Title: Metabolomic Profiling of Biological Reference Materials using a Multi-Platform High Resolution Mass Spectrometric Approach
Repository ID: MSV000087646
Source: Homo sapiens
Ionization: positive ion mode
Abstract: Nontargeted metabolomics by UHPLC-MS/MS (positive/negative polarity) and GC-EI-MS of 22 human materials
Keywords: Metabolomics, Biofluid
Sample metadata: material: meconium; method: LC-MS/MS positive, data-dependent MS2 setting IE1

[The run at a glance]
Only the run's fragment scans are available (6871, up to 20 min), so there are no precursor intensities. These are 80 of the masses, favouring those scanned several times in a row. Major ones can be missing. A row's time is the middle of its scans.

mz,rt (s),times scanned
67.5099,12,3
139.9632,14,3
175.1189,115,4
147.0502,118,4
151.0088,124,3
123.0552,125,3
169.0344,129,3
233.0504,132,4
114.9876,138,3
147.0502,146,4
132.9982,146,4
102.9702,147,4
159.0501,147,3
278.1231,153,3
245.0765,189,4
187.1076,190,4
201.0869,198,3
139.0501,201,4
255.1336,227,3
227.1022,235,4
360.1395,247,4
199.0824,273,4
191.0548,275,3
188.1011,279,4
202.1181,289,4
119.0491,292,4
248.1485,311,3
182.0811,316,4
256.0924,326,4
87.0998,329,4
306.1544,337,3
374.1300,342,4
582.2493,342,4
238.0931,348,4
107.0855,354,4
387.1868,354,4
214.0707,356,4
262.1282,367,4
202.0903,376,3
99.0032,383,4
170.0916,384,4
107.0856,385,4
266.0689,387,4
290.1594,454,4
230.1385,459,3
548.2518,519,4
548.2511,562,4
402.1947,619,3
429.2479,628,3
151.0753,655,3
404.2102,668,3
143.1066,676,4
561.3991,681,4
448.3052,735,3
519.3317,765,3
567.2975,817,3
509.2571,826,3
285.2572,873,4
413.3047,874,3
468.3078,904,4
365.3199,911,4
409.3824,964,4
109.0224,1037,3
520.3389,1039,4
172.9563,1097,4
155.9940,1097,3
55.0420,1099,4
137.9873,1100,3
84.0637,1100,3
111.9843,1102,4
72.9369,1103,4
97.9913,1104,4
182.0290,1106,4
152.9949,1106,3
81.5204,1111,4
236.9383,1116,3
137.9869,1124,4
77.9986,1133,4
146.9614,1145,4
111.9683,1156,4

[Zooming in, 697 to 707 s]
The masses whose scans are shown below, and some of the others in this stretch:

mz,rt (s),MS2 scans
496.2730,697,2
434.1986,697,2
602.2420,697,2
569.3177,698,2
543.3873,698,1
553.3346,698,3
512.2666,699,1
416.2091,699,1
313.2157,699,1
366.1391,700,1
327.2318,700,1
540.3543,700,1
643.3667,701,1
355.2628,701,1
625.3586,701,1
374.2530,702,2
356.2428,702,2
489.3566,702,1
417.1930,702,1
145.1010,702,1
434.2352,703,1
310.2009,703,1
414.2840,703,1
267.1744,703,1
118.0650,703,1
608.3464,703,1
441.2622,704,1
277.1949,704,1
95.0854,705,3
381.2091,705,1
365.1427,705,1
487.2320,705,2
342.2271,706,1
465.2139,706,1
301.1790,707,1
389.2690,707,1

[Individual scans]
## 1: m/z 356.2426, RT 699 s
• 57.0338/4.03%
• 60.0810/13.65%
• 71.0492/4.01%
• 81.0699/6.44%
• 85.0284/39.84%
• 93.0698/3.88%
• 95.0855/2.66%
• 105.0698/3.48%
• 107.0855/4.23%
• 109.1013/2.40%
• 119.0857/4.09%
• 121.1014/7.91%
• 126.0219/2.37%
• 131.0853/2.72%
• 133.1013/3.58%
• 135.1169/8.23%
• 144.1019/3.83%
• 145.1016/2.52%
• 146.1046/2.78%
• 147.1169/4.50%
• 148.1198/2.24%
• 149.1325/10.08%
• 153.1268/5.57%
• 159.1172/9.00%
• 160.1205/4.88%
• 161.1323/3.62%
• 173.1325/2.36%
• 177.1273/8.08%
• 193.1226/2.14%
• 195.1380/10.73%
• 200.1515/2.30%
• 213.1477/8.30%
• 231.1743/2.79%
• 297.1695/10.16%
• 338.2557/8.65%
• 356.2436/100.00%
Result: Level 3: CAR 12:2;O | C19H33NO5 | [M+H]+. Only the carbons, unsaturation and extra oxygens of the chain are known.
Peak assignments:
57.0338 C3H5O+
60.0810 C3H10N+
71.0492 C4H7O+
81.0699 C6H9+
85.0284 C4H5O2+
93.0698 C7H9+
95.0855 C7H11+
105.0698 C8H9+
107.0855 C8H11+
109.1013 C8H13+
119.0857 C9H11+
121.1014 C9H13+
131.0853 C10H11+
133.1013 C10H13+
135.1169 C10H15+
144.1019 C7H14NO2+
145.1016 C11H13+
147.1169 C11H15+
149.1325 C11H17+
153.1268 C10H17O+
159.1172 C12H15+
161.1323 C12H17+
173.1325 C13H17+
177.1273 C12H17O+
193.1226 C12H17O2+
195.1380 C12H19O2+
213.1477 C12H21O3+
231.1743 C16H23O+
297.1695 C16H25O5+ loss of C3H9N
356.2436 precursor

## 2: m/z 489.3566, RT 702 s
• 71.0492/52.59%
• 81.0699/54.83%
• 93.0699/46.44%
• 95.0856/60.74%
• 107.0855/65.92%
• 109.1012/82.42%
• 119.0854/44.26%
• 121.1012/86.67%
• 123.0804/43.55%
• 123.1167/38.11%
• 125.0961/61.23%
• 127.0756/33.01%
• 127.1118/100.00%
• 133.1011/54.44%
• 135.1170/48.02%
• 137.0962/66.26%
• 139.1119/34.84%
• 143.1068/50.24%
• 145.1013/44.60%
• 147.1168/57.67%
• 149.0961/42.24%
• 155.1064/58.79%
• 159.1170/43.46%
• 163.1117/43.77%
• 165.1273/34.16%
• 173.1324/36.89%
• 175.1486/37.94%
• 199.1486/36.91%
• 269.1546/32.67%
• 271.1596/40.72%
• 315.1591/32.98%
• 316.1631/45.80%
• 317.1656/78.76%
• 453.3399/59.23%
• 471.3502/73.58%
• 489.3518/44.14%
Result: The ion is C30H49O5+. Confidence 1.00. Likely class: Prenol lipids.
Peak assignments:
71.0492 C4H7O+
81.0699 C6H9+
93.0699 C7H9+
95.0856 C7H11+
107.0855 C8H11+
109.1012 C8H13+
119.0854 C9H11+
121.1012 C9H13+
123.0804 C8H11O+
123.1167 C9H15+
125.0961 C8H13O+
127.0756 C7H11O2+
127.1118 C8H15O+
133.1011 C10H13+
135.1170 C10H15+
137.0962 C9H13O+
139.1119 C9H15O+
143.1068 C8H15O2+
145.1013 C11H13+
147.1168 C11H15+
149.0961 C10H13O+
155.1064 C9H15O2+
159.1170 C12H15+
163.1117 C11H15O+
165.1273 C11H17O+
173.1324 C13H17+
175.1486 C13H19+
199.1486 C15H19+
489.3518 precursor

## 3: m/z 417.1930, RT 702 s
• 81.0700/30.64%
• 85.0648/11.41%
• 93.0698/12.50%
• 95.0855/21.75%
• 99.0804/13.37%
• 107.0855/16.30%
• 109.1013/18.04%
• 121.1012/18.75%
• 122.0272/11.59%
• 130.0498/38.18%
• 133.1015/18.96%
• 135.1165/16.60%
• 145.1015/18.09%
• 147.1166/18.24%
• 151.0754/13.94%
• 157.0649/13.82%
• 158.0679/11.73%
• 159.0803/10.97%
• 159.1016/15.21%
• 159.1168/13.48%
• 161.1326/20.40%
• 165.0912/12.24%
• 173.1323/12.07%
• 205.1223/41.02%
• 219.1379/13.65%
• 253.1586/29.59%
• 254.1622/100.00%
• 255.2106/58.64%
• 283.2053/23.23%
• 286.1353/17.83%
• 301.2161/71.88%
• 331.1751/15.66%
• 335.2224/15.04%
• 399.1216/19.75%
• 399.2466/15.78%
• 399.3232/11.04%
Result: By mass alone: 173.1323 C13H17+, 165.0912 C10H13O2+, 161.1326 C12H17+, 159.1168 C12H15+, 159.1016 C8H15O3+, 151.0754 C9H11O2+, 147.1166 C11H15+, 145.1015 C11H13+, 135.1165 C10H15+, 133.1015 C10H13+, 130.0498 C5H8NO3+, 121.1012 C9H13+, 109.1013 C8H13+, 107.0855 C8H11+, 99.0804 C6H11O+, 95.0855 C7H11+, 93.0698 C7H9+, 85.0648 C5H9O+, 81.0700 C6H9+.

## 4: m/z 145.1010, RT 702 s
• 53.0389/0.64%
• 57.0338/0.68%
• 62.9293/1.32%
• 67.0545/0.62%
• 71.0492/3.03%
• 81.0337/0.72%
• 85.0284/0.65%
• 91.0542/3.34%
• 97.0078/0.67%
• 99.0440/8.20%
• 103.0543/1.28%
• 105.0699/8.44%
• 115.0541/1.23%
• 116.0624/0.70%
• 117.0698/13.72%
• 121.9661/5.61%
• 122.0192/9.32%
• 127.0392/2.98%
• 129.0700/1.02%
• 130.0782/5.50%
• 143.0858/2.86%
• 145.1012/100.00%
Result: Ion formula probably C11H13+. May be an in-source fragment.

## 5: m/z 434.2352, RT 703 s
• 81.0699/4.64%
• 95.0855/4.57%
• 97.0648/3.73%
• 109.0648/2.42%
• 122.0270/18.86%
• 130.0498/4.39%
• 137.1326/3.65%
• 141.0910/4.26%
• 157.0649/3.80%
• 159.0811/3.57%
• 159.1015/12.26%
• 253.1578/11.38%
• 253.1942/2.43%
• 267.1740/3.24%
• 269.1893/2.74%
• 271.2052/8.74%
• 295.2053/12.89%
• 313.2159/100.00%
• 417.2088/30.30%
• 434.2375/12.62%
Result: Ion C24H36NO4S+; neutral C24H32O4S, RDBE 9; structure open.
Peak assignments:
81.0699 C6H9+
95.0855 C7H11+
141.0910 C8H13O2+
159.1015 C8H15O3+
253.1578 C18H21O+
271.2052 C19H27O+
295.2053 C21H27O+
313.2159 C21H29O2+
417.2088 C24H33O4S+ loss of NH3
434.2375 precursor

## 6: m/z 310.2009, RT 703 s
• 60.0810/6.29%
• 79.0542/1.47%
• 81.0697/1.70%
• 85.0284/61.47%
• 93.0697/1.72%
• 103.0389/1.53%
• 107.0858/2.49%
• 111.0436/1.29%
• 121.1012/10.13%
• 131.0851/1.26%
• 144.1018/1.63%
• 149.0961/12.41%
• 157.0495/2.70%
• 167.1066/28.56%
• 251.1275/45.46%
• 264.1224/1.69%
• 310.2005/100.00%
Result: CAR 10:3, C17H27NO4, [M+H]+; acylcarnitine by its class-specific fragments. The chain is known only by its carbons and double bonds.
Peak assignments:
60.0810 C3H10N+
85.0284 C4H5O2+
107.0858 C8H11+
121.1012 C9H13+
149.0961 C10H13O+
157.0495 C7H9O4+
167.1066 C10H15O2+
251.1275 C14H19O4+ loss of C3H9N
310.2005 precursor

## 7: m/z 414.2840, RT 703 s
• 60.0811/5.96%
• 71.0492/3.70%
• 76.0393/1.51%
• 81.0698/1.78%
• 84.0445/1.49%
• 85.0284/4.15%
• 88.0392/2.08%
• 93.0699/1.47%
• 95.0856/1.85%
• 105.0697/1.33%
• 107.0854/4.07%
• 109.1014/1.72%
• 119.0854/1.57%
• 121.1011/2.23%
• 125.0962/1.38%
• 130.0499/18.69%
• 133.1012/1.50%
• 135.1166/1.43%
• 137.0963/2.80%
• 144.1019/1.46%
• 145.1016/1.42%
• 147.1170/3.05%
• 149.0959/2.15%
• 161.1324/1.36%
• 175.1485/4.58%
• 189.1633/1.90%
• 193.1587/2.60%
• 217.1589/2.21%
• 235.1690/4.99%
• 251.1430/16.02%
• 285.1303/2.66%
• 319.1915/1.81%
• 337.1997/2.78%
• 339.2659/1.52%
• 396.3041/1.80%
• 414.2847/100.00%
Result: By mass alone: 161.1324 C12H17+, 149.0959 C10H13O+, 147.1170 C11H15+, 145.1016 C11H13+, 144.1019 C7H14NO2+, 137.0963 C9H13O+, 135.1166 C10H15+, 133.1012 C10H13+, 130.0499 C5H8NO3+, 125.0962 C8H13O+, 121.1011 C9H13+, 119.0854 C9H11+, 109.1014 C8H13+, 107.0854 C8H11+, 105.0697 C8H9+, 95.0856 C7H11+, 93.0699 C7H9+, 88.0392 C3H6NO2+, 85.0284 C4H5O2+, 84.0445 C4H6NO+, 81.0698 C6H9+, 76.0393 C2H6NO2+, 71.0492 C4H7O+, 60.0811 C3H10N+.

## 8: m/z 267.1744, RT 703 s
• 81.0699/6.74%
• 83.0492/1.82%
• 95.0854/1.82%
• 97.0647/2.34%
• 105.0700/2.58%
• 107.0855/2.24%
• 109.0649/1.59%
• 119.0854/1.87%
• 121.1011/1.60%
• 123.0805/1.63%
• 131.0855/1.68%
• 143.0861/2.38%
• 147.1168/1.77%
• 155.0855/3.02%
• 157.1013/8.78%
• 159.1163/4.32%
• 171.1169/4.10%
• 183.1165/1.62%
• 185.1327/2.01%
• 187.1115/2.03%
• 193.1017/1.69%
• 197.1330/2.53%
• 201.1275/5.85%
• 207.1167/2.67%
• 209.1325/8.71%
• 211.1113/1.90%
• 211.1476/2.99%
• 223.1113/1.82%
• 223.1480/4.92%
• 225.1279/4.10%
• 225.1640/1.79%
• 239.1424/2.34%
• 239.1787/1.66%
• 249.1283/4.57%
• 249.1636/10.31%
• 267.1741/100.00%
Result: The ion is C19H23O+. Confidence 1.00.
Peak assignments:
81.0699 C6H9+
83.0492 C5H7O+
95.0854 C7H11+
97.0647 C6H9O+
105.0700 C8H9+
107.0855 C8H11+
109.0649 C7H9O+
119.0854 C9H11+
121.1011 C9H13+
123.0805 C8H11O+
131.0855 C10H11+
143.0861 C11H11+
147.1168 C11H15+
155.0855 C12H11+
157.1013 C12H13+
159.1163 C12H15+
171.1169 C13H15+ loss of C6H8O
183.1165 C14H15+ loss of C5H8O
185.1327 C14H17+ loss of C5H6O
187.1115 C13H15O+ loss of C6H8
193.1017 C15H13+ loss of C4H10O
197.1330 C15H17+ loss of C4H6O
201.1275 C14H17O+ loss of C5H6
207.1167 C16H15+ loss of C3H8O
209.1325 C16H17+ loss of C3H6O
211.1113 C15H15O+ loss of C4H8
211.1476 C16H19+ loss of C3H4O
223.1113 C16H15O+ loss of C3H8
223.1480 C17H19+ loss of C2H4O
225.1279 C16H17O+ loss of C3H6
225.1640 C17H21+ loss of C2H2O
239.1424 C17H19O+ loss of C2H4
239.1787 C18H23+ loss of CO
249.1636 C19H21+ loss of H2O
267.1741 precursor

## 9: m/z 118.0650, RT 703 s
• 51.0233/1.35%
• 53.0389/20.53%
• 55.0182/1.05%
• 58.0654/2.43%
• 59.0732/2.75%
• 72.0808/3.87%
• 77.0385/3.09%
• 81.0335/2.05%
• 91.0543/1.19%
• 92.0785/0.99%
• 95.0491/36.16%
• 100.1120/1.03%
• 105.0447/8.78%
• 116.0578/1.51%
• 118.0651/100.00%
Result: The ion is C8H8N+.

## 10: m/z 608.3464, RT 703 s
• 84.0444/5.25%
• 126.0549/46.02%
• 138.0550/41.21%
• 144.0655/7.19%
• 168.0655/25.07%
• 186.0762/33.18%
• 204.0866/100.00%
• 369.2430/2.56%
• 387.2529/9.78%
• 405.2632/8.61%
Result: By mass alone: 168.0655 C8H10NO3+, 144.0655 C6H10NO3+, 138.0550 C7H8NO2+, 126.0549 C6H8NO2+, 84.0444 C4H6NO+.

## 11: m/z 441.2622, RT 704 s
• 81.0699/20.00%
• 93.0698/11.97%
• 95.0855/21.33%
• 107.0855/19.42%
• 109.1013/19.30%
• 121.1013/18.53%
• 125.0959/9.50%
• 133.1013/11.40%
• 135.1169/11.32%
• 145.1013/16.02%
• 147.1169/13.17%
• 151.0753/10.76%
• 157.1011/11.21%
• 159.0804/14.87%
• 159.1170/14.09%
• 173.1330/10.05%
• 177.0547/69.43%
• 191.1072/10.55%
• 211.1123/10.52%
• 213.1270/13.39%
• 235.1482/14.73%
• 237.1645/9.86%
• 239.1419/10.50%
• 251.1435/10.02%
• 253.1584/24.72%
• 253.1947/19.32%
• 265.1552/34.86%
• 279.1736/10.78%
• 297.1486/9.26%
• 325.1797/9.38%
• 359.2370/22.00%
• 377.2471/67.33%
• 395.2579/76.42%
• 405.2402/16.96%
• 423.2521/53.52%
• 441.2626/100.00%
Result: Ion formula probably C27H37O5+. Confidence 0.83.
Peak assignments:
81.0699 C6H9+
93.0698 C7H9+
95.0855 C7H11+
107.0855 C8H11+
109.1013 C8H13+
121.1013 C9H13+
125.0959 C8H13O+
133.1013 C10H13+
135.1169 C10H15+
145.1013 C11H13+
147.1169 C11H15+
151.0753 C9H11O2+
157.1011 C12H13+
159.0804 C11H11O+
159.1170 C12H15+
173.1330 C13H17+
177.0547 C10H9O3+
191.1072 C12H15O2+
211.1123 C15H15O+
213.1270 C15H17O+
235.1482 C18H19+
237.1645 C18H21+
251.1435 C18H19O+
253.1584 C18H21O+
253.1947 C19H25+
279.1736 C20H23O+
297.1486 C19H21O3+
325.1797 C21H25O3+
359.2370 C26H31O+
377.2471 C26H33O2+ loss of CH2O2 + H2O
395.2579 C26H35O3+ loss of CH2O2
423.2521 C27H35O4+ loss of H2O
441.2626 precursor

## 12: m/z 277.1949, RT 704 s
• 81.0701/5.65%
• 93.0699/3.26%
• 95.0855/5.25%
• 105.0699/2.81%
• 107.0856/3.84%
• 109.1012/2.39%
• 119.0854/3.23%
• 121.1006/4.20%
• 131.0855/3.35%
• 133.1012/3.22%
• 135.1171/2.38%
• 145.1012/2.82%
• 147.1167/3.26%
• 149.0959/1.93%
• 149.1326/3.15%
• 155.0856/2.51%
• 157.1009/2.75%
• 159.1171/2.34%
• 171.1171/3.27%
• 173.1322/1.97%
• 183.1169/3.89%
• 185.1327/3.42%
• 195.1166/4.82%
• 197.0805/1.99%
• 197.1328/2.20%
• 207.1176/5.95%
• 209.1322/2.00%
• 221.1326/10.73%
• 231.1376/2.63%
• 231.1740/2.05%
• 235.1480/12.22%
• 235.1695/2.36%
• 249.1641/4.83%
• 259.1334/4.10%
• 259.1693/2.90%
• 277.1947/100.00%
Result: Ion formula probably C21H25+. Confidence 0.86.
Peak assignments:
81.0701 C6H9+
93.0699 C7H9+
95.0855 C7H11+
105.0699 C8H9+
107.0856 C8H11+
109.1012 C8H13+
119.0854 C9H11+
121.1006 C9H13+
131.0855 C10H11+
133.1012 C10H13+
135.1171 C10H15+
145.1012 C11H13+
147.1167 C11H15+
149.1326 C11H17+
155.0856 C12H11+
157.1009 C12H13+
159.1171 C12H15+
171.1171 C13H15+
173.1322 C13H17+
183.1169 C14H15+ loss of C7H10
185.1327 C14H17+ loss of C7H8
195.1166 C15H15+ loss of C6H10
197.1328 C15H17+ loss of C6H8
207.1176 C16H15+ loss of C5H10
209.1322 C16H17+ loss of C5H8
221.1326 C17H17+ loss of C4H8
235.1480 C18H19+ loss of C3H6
249.1641 C19H21+ loss of C2H4
277.1947 precursor

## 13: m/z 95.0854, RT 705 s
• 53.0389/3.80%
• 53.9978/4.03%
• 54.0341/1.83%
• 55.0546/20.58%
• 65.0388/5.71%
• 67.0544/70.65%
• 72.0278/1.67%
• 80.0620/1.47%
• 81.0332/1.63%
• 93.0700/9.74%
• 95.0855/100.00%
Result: The ion is C7H11+. May be an in-source fragment. Confidence 1.00.
Peak assignments:
53.0389 C4H5+ loss of C3H6
55.0546 C4H7+ loss of C3H4
65.0388 C5H5+ loss of C2H6
67.0544 C5H7+ loss of C2H4
95.0855 precursor

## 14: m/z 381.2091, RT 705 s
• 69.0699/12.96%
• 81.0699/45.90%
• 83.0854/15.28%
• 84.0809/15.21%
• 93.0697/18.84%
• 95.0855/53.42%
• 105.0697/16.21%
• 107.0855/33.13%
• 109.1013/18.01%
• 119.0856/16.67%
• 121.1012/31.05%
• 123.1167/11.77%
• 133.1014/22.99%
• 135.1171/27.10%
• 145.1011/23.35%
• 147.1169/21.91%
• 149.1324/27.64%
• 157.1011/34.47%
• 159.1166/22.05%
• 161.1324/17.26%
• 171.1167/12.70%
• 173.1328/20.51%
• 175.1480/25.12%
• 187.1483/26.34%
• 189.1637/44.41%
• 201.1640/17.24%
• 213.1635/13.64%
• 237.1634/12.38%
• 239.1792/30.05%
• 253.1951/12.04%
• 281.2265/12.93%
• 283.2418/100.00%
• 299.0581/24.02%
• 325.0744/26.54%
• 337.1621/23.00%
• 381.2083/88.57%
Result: By mass alone: 173.1328 C13H17+, 171.1167 C13H15+, 161.1324 C12H17+, 159.1166 C12H15+, 157.1011 C12H13+, 149.1324 C11H17+, 147.1169 C11H15+, 145.1011 C11H13+, 135.1171 C10H15+, 133.1014 C10H13+, 123.1167 C9H15+, 121.1012 C9H13+, 119.0856 C9H11+, 109.1013 C8H13+, 107.0855 C8H11+, 105.0697 C8H9+, 95.0855 C7H11+, 93.0697 C7H9+, 84.0809 C5H10N+, 83.0854 C6H11+, 81.0699 C6H9+, 69.0699 C5H9+.

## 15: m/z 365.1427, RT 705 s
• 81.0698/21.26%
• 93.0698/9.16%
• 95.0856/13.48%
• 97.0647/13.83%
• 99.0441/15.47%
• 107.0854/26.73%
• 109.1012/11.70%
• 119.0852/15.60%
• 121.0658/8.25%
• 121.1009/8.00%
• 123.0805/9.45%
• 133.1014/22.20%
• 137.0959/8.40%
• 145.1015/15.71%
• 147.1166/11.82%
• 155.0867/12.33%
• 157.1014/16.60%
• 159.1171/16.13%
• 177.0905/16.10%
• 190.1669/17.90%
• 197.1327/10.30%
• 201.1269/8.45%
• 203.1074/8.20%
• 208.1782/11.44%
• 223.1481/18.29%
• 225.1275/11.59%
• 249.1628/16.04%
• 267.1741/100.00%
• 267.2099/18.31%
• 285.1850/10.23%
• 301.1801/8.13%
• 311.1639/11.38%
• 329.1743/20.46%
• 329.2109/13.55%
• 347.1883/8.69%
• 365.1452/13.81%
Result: Losses from the precursor: SO3 to 285.1850. By mass alone: 159.1171 C12H15+, 157.1014 C12H13+, 147.1166 C11H15+, 145.1015 C11H13+, 137.0959 C9H13O+, 133.1014 C10H13+, 123.0805 C8H11O+, 121.1009 C9H13+, 119.0852 C9H11+, 109.1012 C8H13+, 107.0854 C8H11+, 99.0441 C5H7O2+, 97.0647 C6H9O+, 95.0856 C7H11+, 93.0698 C7H9+, 81.0698 C6H9+.

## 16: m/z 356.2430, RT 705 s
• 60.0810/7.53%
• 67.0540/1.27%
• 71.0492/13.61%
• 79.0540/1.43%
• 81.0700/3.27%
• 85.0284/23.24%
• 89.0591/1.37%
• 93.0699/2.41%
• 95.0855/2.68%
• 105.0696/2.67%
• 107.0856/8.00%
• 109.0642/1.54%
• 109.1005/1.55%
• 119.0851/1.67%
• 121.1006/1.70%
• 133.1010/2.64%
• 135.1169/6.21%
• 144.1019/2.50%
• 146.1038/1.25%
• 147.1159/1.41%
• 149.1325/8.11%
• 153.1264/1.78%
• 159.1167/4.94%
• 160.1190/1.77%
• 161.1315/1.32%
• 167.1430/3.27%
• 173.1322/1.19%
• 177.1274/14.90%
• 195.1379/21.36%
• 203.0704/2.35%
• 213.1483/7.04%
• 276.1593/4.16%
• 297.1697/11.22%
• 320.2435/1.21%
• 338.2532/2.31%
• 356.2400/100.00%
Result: Fragments are those of a acylcarnitine. Mass fits CAR 12:2;O, C19H33NO5, as [M+H]+.
Peak assignments:
60.0810 C3H10N+
67.0540 C5H7+
71.0492 C4H7O+
79.0540 C6H7+
81.0700 C6H9+
85.0284 C4H5O2+
93.0699 C7H9+
95.0855 C7H11+
105.0696 C8H9+
107.0856 C8H11+
109.0642 C7H9O+
109.1005 C8H13+
119.0851 C9H11+
121.1006 C9H13+
133.1010 C10H13+
135.1169 C10H15+
144.1019 C7H14NO2+
147.1159 C11H15+
149.1325 C11H17+
153.1264 C10H17O+
159.1167 C12H15+
161.1315 C12H17+
167.1430 C11H19O+
173.1322 C13H17+
177.1274 C12H17O+
195.1379 C12H19O2+
213.1483 C12H21O3+
276.1593 C16H22NO3+
297.1697 C16H25O5+ loss of C3H9N
356.2400 precursor

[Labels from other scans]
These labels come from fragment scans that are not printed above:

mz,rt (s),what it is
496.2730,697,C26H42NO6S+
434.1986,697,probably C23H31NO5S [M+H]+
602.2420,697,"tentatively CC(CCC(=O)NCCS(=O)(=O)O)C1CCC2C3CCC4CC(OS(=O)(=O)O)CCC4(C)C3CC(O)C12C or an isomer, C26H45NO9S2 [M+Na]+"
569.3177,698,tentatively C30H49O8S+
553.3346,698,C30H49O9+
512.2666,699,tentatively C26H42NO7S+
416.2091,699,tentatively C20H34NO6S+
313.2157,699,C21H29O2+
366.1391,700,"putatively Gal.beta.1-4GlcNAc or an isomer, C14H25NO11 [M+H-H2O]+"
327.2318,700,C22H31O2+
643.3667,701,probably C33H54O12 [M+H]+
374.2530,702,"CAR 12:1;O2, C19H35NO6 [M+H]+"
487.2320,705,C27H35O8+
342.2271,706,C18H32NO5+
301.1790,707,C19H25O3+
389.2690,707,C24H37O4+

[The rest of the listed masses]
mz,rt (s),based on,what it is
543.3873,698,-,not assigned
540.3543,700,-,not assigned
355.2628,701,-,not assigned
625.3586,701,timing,probably [M+H-H2O]+ of the molecule that gives 643.3667 (C33H54O12)
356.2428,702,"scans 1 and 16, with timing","CAR 12:2;O, C19H33NO5 [M+H]+, though it may just be [M+H-H2O]+ of the molecule that gives 374.2530 (CAR 12:1;O2)"
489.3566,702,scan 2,C30H49O5+
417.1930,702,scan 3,not assigned
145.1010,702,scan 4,tentatively C11H13+
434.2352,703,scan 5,C24H36NO4S+
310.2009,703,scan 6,"CAR 10:3, C17H27NO4 [M+H]+"
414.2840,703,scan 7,not assigned
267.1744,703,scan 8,C19H23O+
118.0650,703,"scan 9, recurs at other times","probably C8H8N+ (perhaps background, or a peak's tail)"
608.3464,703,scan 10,not assigned
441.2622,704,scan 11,tentatively C27H37O5+
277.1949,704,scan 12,tentatively C21H25+
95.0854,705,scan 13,C7H11+
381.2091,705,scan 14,not assigned
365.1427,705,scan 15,not assigned
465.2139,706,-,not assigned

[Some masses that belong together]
- At 701 s, 2 masses probably come from one molecule, C33H54O12: 643.3667 [M+H]+ and 625.3586 [M+H-H2O]+.